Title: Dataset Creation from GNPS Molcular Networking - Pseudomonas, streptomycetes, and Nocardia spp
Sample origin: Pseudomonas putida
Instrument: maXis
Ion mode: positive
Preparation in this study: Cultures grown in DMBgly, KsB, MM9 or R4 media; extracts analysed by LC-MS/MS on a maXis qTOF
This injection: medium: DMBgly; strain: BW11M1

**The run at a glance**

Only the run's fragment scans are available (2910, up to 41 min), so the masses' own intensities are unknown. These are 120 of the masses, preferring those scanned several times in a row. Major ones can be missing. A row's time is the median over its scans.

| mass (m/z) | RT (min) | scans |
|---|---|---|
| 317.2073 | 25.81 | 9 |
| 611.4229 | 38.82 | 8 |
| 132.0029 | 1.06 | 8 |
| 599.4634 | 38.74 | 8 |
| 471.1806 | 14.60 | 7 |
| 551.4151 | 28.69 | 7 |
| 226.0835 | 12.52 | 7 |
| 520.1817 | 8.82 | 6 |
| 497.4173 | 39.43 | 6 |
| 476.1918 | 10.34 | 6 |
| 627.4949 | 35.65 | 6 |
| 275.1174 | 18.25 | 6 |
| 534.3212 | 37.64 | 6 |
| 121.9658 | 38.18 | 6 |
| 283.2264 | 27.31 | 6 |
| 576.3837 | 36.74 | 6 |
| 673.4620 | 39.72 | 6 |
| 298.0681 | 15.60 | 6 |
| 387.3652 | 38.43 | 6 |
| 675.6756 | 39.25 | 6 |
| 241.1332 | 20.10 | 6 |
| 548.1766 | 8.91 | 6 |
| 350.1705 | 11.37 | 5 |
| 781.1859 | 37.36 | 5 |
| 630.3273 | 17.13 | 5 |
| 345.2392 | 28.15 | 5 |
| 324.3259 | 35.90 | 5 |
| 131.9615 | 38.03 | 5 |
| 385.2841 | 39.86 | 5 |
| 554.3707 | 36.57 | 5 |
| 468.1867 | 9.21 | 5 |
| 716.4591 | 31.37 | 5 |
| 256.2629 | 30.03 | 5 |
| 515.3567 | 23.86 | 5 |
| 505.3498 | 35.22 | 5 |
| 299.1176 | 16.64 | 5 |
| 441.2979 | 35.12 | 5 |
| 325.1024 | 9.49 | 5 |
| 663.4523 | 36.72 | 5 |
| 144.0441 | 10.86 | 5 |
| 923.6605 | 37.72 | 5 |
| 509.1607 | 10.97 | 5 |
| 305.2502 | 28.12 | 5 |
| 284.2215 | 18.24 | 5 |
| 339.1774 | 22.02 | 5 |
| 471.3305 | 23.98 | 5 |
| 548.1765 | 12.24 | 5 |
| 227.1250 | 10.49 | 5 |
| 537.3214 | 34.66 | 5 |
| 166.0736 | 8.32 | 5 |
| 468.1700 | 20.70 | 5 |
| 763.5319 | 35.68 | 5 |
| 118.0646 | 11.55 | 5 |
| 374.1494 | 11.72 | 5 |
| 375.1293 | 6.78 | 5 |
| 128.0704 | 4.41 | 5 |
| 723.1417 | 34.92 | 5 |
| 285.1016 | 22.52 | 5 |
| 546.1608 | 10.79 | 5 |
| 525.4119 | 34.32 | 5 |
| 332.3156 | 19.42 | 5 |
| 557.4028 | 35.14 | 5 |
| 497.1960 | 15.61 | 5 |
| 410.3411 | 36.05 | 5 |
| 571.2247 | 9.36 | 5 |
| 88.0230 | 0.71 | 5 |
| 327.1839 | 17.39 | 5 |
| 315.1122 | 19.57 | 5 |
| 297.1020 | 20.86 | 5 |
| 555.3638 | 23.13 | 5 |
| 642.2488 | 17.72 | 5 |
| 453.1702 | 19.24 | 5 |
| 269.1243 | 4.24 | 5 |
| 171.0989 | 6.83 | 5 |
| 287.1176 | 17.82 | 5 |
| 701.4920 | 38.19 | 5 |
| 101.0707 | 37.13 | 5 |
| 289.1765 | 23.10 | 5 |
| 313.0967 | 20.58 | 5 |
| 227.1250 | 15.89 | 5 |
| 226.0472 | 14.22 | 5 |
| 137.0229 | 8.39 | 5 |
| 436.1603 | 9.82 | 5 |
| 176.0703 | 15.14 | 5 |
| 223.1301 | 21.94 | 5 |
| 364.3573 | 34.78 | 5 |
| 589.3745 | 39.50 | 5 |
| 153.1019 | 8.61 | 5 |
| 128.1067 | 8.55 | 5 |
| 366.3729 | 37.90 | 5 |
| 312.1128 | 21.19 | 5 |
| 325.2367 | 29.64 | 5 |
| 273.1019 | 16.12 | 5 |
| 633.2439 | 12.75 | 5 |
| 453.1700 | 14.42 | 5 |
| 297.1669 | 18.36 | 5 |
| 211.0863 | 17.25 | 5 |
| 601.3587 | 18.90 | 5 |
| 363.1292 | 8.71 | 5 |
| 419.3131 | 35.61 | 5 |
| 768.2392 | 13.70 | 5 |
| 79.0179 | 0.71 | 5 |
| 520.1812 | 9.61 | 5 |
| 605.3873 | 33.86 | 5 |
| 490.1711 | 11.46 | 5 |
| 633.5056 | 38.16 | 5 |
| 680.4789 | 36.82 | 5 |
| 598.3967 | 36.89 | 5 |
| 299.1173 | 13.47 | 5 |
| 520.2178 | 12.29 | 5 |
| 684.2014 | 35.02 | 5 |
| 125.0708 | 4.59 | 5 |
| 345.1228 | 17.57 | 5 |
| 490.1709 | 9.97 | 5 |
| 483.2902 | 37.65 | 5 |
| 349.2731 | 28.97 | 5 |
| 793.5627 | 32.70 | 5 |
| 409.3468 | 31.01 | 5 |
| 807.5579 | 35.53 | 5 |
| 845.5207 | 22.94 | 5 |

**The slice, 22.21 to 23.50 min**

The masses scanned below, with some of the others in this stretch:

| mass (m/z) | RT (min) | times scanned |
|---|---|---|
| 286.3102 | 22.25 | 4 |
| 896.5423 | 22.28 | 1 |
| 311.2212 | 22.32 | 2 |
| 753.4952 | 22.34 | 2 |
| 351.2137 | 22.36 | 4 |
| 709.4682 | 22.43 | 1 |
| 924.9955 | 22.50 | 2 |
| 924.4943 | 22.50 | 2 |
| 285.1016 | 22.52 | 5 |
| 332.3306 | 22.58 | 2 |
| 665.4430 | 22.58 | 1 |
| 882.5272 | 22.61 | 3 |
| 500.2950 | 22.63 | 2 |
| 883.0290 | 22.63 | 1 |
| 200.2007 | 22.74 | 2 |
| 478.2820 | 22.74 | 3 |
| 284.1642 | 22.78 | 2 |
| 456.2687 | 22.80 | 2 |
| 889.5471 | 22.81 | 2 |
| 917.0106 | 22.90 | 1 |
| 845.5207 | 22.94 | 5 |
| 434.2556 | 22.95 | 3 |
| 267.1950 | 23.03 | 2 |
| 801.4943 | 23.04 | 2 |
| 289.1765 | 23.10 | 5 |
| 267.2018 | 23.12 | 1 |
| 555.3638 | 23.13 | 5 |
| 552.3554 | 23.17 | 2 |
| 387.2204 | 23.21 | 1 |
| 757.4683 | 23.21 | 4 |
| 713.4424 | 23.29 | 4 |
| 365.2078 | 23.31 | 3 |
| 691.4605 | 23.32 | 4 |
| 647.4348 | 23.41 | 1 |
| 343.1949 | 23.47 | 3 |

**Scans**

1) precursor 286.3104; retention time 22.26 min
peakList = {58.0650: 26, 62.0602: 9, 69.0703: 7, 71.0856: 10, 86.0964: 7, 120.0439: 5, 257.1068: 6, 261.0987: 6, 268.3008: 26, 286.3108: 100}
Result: Tentative composition C18H40NO+.
Annotated peaks: 58.0650: C3H8N+ | 62.0602: C2H8NO+ | 69.0703: C5H9+ | 71.0856: C5H11+ | 86.0964: C5H12N+ | 268.3008: C18H38N+ | 286.3108: C18H40NO+ precursor

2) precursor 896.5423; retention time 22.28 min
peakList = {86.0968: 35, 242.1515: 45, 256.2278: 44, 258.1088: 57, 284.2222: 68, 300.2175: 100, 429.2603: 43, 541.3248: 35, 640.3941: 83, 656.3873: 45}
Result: Low-mass fragments fit 86.0968 C5H12N+.

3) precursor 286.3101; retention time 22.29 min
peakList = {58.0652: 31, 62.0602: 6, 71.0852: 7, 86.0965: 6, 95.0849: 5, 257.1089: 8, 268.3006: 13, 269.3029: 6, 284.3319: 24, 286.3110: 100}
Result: Composition C18H40NO+; not identified further.
Annotated peaks: 58.0652: C3H8N+ | 62.0602: C2H8NO+ | 71.0852: C5H11+ | 86.0965: C5H12N+ | 95.0849: C7H11+ | 268.3006: C18H38N+ | 286.3110: C18H40NO+ precursor

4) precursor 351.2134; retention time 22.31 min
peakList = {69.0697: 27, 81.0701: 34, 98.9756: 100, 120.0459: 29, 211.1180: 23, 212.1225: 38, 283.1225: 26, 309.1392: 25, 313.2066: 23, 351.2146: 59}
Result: Low-mass fragments fit 81.0701 C6H9+, 69.0697 C5H9+.

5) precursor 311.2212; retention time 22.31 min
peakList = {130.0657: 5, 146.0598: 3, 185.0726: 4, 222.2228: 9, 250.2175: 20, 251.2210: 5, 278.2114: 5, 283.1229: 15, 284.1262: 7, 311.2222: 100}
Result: Low-mass fragments fit 130.0657 C9H8N+.

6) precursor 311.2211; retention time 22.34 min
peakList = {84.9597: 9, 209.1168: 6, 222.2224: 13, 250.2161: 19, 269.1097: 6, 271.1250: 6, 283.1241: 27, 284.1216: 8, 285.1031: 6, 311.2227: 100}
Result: Tentative composition C18H31O4+. The call may need more than this one scan.

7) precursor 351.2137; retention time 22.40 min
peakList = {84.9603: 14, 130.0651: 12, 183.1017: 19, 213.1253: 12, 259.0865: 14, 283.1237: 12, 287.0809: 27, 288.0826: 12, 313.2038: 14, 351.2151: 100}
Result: Low-mass fragments fit 130.0651 C9H8N+.

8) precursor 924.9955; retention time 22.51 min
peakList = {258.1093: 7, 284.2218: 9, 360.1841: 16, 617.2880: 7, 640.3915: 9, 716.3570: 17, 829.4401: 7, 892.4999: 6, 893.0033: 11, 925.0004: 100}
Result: Unknown.

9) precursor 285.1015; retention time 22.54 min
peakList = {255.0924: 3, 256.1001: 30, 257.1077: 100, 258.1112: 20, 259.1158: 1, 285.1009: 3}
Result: C19H13N2O+; most likely C19H12N2O as [M+H]+. No structure assigned.
Chance of each structure for C19H12N2O [M+H]+: FICZ, O=Cc1c2[nH]c3ccccc3c2cc2[nH]c3ccccc3c12 0.21 | O=Cc1c2ccccc2n2ccc3c4ccccc4[nH]c3c12 0.15 | 5,11-dihydroindolo[3,2-b]carbazole-1-carbaldehyde, O=Cc1cccc2[nH]c3cc4c(cc3c12)[nH]c1ccccc14 0.08 | 5,7-dihydroindolo[2,3-b]carbazole-6-carbaldehyde, O=Cc1c2[nH]c3ccccc3c2cc2c1[nH]c1ccccc12 0.06 | Oc1c2c3c(ccnc3c3ccccc13)-c1ccccc1N2 (in silico) 0.03 | not listed 0.47
Annotated peaks: 256.1001: C18H12N2+• | 257.1077: C18H13N2+ | 285.1009: C19H13N2O+ precursor

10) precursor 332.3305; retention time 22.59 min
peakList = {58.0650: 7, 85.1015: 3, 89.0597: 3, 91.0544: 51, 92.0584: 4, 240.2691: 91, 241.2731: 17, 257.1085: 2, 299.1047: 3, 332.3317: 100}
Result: [M]+ of C23H42N: Benzyl-dimethyl-tetradecylammonium, CCCCCCCCCCCCCC[N+](C)(C)Cc1ccccc1, or an isomer much like it. Class: Benzene and substituted derivatives.
Annotated peaks: 58.0650: C3H8N+ | 91.0544: C7H7+ | 240.2691: C16H34N+ | 332.3317: C23H42N+ precursor

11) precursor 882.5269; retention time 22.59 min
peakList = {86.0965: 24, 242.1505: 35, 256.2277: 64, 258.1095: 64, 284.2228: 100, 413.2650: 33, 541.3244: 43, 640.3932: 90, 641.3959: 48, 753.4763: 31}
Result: Low-mass fragments fit 86.0965 C5H12N+.

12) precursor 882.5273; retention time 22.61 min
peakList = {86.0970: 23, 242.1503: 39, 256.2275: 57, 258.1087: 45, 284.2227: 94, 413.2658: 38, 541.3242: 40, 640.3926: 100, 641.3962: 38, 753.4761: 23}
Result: Low-mass fragments fit 86.0970 C5H12N+.

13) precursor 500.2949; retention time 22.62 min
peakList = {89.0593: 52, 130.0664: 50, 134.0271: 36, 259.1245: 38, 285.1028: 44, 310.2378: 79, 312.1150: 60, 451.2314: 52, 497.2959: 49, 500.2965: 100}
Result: Low-mass fragments fit 89.0593 C4H9O2+.

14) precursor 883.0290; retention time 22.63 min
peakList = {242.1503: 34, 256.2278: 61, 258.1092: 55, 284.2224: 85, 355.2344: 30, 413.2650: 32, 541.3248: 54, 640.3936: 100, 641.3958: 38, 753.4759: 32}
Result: Unknown.

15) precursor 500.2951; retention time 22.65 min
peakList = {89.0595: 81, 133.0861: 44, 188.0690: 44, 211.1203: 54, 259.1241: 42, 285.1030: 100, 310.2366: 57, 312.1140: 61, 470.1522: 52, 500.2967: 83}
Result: Low-mass fragments fit 133.0861 C6H13O3+, 89.0595 C4H9O2+.

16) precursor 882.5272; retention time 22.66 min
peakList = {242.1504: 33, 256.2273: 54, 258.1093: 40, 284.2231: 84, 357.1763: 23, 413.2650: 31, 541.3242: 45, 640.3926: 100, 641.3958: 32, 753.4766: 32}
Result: No annotation.

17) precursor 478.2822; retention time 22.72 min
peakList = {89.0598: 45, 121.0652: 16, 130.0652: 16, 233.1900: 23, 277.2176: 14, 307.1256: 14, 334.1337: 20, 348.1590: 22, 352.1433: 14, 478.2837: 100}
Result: Low-mass fragments fit 130.0652 C9H8N+, 121.0652 C8H9O+, 89.0598 C4H9O2+.

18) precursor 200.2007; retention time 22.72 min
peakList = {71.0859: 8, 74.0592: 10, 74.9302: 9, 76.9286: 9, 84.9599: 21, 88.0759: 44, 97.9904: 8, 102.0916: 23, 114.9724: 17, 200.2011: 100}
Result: C12H26NO+; most likely C12H25NO as [M+H]+. No structure assigned.

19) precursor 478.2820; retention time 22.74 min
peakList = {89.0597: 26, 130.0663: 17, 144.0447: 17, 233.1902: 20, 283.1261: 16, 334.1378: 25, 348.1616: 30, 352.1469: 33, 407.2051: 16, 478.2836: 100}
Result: Low-mass fragments fit 89.0597 C4H9O2+.

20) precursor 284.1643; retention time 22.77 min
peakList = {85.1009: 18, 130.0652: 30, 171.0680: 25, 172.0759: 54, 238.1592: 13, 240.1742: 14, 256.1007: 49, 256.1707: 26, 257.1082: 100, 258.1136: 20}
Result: Tentative composition C18H22NO2+.

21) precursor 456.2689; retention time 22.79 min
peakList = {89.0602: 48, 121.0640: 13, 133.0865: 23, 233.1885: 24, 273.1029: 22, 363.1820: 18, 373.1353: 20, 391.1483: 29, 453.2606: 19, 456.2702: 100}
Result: Low-mass fragments fit 133.0865 C6H13O3+, 89.0602 C4H9O2+.

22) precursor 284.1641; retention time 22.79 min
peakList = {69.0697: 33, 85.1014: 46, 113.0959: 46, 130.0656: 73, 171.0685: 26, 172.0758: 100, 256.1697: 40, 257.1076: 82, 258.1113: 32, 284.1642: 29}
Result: C18H22NO2+; most likely C18H21NO2 as [M+H]+. No structure assigned.
Annotated peaks: 69.0697: C5H9+ | 85.1014: C6H13+ | 113.0959: C7H13O+ | 130.0656: C9H8N+ | 171.0685: C11H9NO+• | 172.0758: C11H10NO+ | 256.1697: C17H22NO+ | 284.1642: C18H22NO2+ precursor

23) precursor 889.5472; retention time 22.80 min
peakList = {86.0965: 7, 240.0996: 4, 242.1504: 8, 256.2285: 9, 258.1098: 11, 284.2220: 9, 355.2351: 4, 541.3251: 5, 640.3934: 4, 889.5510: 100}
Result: Low-mass fragments fit 86.0965 C5H12N+.

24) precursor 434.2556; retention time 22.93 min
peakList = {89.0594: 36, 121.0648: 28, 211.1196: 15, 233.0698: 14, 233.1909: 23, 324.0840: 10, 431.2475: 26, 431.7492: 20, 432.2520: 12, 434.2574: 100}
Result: Low-mass fragments fit 121.0648 C8H9O+, 89.0594 C4H9O2+.

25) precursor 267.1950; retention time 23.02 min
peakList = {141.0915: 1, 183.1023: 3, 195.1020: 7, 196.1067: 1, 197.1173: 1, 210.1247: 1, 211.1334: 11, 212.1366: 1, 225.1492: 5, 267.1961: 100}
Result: Composition C16H27O3+; not identified further. Class: Pyrans.
Annotated peaks: 141.0915: C8H13O2+ | 183.1023: C10H15O3+ | 195.1020: C11H15O3+ | 197.1173: C11H17O3+ | 210.1247: C12H18O3+• | 211.1334: C12H19O3+ | 225.1492: C13H21O3+ | 267.1961: C16H27O3+ precursor

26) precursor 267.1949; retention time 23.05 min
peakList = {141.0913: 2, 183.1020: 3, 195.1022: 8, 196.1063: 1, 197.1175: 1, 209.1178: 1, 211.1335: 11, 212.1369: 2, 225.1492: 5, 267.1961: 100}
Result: Composition C16H27O3+; not identified further. Class: Pyrans.
Annotated peaks: 141.0913: C8H13O2+ | 183.1020: C10H15O3+ | 195.1022: C11H15O3+ | 197.1175: C11H17O3+ | 209.1178: C12H17O3+ | 211.1335: C12H19O3+ | 225.1492: C13H21O3+ | 267.1961: C16H27O3+ precursor

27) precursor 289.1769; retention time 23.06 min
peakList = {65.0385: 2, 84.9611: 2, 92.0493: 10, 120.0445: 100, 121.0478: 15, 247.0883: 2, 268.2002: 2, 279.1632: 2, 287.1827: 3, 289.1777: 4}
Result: Composition C16H26NaO3+; not identified further. This ion alone may not settle the call. Much of the strong signal is not assigned to this ion.

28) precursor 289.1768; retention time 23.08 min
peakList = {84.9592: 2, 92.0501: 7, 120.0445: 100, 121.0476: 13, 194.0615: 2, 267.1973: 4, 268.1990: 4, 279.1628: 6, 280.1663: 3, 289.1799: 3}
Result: Composition C16H26NaO3+; not identified further. This ion alone may not settle the call. Much of the strong signal is not assigned to this ion.

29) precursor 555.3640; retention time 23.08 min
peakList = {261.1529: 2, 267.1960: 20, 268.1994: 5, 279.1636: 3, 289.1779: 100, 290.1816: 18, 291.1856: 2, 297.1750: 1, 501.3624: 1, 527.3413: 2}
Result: C32H52NaO6+; most likely C16H26O3 as [2M+Na]+. No structure assigned. Class: Pyrans. This ion alone may not settle the call.
Annotated peaks: 267.1960: C16H27O3+ | 289.1779: C16H26NaO3+

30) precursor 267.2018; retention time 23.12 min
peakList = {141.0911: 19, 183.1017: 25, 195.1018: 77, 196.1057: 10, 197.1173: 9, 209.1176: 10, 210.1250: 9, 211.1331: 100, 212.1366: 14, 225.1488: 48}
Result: Not annotated.

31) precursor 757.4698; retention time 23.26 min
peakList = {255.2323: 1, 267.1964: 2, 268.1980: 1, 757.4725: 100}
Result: C38H70NaO13+; most likely C38H70O13 as [M+Na]+. No structure assigned. This ion alone may not settle the call.
Annotated peaks: 255.2323: C16H31O2+ | 267.1964: C16H27O3+ | 757.4725: C38H70NaO13+ precursor

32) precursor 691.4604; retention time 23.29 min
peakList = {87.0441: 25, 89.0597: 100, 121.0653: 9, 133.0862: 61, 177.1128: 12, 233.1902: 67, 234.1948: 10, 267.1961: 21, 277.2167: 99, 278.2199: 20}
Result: Composition C36H67O12+; not identified further.
Annotated peaks: 87.0441: C4H7O2+ | 89.0597: C4H9O2+ | 121.0653: C8H9O+ | 133.0862: C6H13O3+ | 177.1128: C8H17O4+ | 233.1902: C16H25O+ | 267.1961: C16H27O3+ | 277.2167: C18H29O2+

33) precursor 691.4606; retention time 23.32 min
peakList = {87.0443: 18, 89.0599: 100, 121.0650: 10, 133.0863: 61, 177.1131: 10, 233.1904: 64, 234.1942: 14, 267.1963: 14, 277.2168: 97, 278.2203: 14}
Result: Composition C36H67O12+; not identified further.
Annotated peaks: 87.0443: C4H7O2+ | 89.0599: C4H9O2+ | 121.0650: C8H9O+ | 133.0863: C6H13O3+ | 177.1131: C8H17O4+ | 233.1904: C16H25O+ | 267.1963: C16H27O3+ | 277.2168: C18H29O2+

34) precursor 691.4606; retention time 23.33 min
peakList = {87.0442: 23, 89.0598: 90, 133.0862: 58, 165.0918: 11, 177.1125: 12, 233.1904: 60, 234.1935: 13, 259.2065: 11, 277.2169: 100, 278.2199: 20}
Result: Composition C36H67O12+; not identified further.
Annotated peaks: 87.0442: C4H7O2+ | 89.0598: C4H9O2+ | 133.0862: C6H13O3+ | 165.0918: C10H13O2+ | 177.1125: C8H17O4+ | 233.1904: C16H25O+ | 259.2065: C18H27O+ | 277.2169: C18H29O2+

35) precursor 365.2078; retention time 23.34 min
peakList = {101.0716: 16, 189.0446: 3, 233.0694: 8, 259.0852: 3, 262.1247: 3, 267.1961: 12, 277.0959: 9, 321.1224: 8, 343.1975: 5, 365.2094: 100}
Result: Low-mass fragments fit 101.0716 C4H9N2O+.

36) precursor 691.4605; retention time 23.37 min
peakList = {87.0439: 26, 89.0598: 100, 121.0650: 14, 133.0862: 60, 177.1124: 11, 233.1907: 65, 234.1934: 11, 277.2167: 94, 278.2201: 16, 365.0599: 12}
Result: C36H67O12+; most likely C36H66O12 as [M+H]+. No structure assigned.
Annotated peaks: 87.0439: C4H7O2+ | 89.0598: C4H9O2+ | 121.0650: C8H9O+ | 133.0862: C6H13O3+ | 177.1124: C8H17O4+ | 233.1907: C16H25O+ | 277.2167: C18H29O2+

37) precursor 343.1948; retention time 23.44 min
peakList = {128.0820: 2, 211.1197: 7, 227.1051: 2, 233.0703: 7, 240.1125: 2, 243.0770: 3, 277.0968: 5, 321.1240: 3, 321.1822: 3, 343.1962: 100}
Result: Low-mass fragments fit 128.0820 C5H10N3O+.

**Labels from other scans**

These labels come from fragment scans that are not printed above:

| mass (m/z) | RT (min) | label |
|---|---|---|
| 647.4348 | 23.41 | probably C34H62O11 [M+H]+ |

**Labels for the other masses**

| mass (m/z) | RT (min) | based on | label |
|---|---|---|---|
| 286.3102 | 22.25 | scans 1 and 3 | tentatively C18H40NO+ |
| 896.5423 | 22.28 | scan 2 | unlabelled |
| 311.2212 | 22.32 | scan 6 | tentatively C18H31O4+ |
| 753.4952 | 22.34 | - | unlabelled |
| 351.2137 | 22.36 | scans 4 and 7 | unlabelled |
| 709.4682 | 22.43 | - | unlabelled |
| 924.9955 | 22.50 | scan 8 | unlabelled |
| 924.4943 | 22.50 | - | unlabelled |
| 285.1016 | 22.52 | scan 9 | probably C19H12N2O [M+H]+ |
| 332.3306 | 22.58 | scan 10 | Benzyl-dimethyl-tetradecylammonium or an isomer, C23H42N [M]+, usually a lab contaminant |
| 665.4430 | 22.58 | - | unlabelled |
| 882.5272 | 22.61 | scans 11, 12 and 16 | unlabelled |
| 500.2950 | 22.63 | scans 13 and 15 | unlabelled |
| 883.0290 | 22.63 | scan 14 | unlabelled |
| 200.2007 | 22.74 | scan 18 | probably C12H25NO [M+H]+ |
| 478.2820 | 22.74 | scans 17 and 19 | unlabelled |
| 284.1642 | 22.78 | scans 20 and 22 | probably C18H21NO2 [M+H]+ |
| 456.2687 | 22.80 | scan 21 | unlabelled |
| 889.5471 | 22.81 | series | likely a PEG-type polymer or detergent, in a series 44.026 Da apart in neutral mass |
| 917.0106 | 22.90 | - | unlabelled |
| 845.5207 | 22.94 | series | likely a PEG-type polymer or detergent, in a series 44.026 Da apart in neutral mass |
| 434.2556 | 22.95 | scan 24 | unlabelled |
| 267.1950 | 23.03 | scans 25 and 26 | C16H27O3+ |
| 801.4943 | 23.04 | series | likely a PEG-type polymer or detergent, in a series 44.026 Da apart in neutral mass |
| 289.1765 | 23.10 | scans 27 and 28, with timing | probably [M+Na]+ of the molecule that gives 555.3638 (C16H26O3) |
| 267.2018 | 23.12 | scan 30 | unlabelled |
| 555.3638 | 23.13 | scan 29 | probably C16H26O3 [2M+Na]+ |
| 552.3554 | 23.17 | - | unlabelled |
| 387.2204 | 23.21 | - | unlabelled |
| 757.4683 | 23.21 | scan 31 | probably C38H70O13 [M+Na]+, in a PEG-type series, so probably a contaminant |
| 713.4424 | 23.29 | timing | probably [M+Na]+ of the molecule that gives 691.4605 (C36H66O12) |
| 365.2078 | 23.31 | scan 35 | unlabelled |
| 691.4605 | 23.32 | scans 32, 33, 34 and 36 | probably C36H66O12 [M+H]+ |
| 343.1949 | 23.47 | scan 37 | unlabelled |

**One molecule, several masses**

- At 23.13 min, 2 masses probably come from one molecule, C16H26O3: 555.3638 [2M+Na]+ and 289.1765 [M+Na]+.
- At 23.32 min, 2 masses probably come from one molecule, C36H66O12: 691.4605 [M+H]+ and 713.4424 [M+Na]+.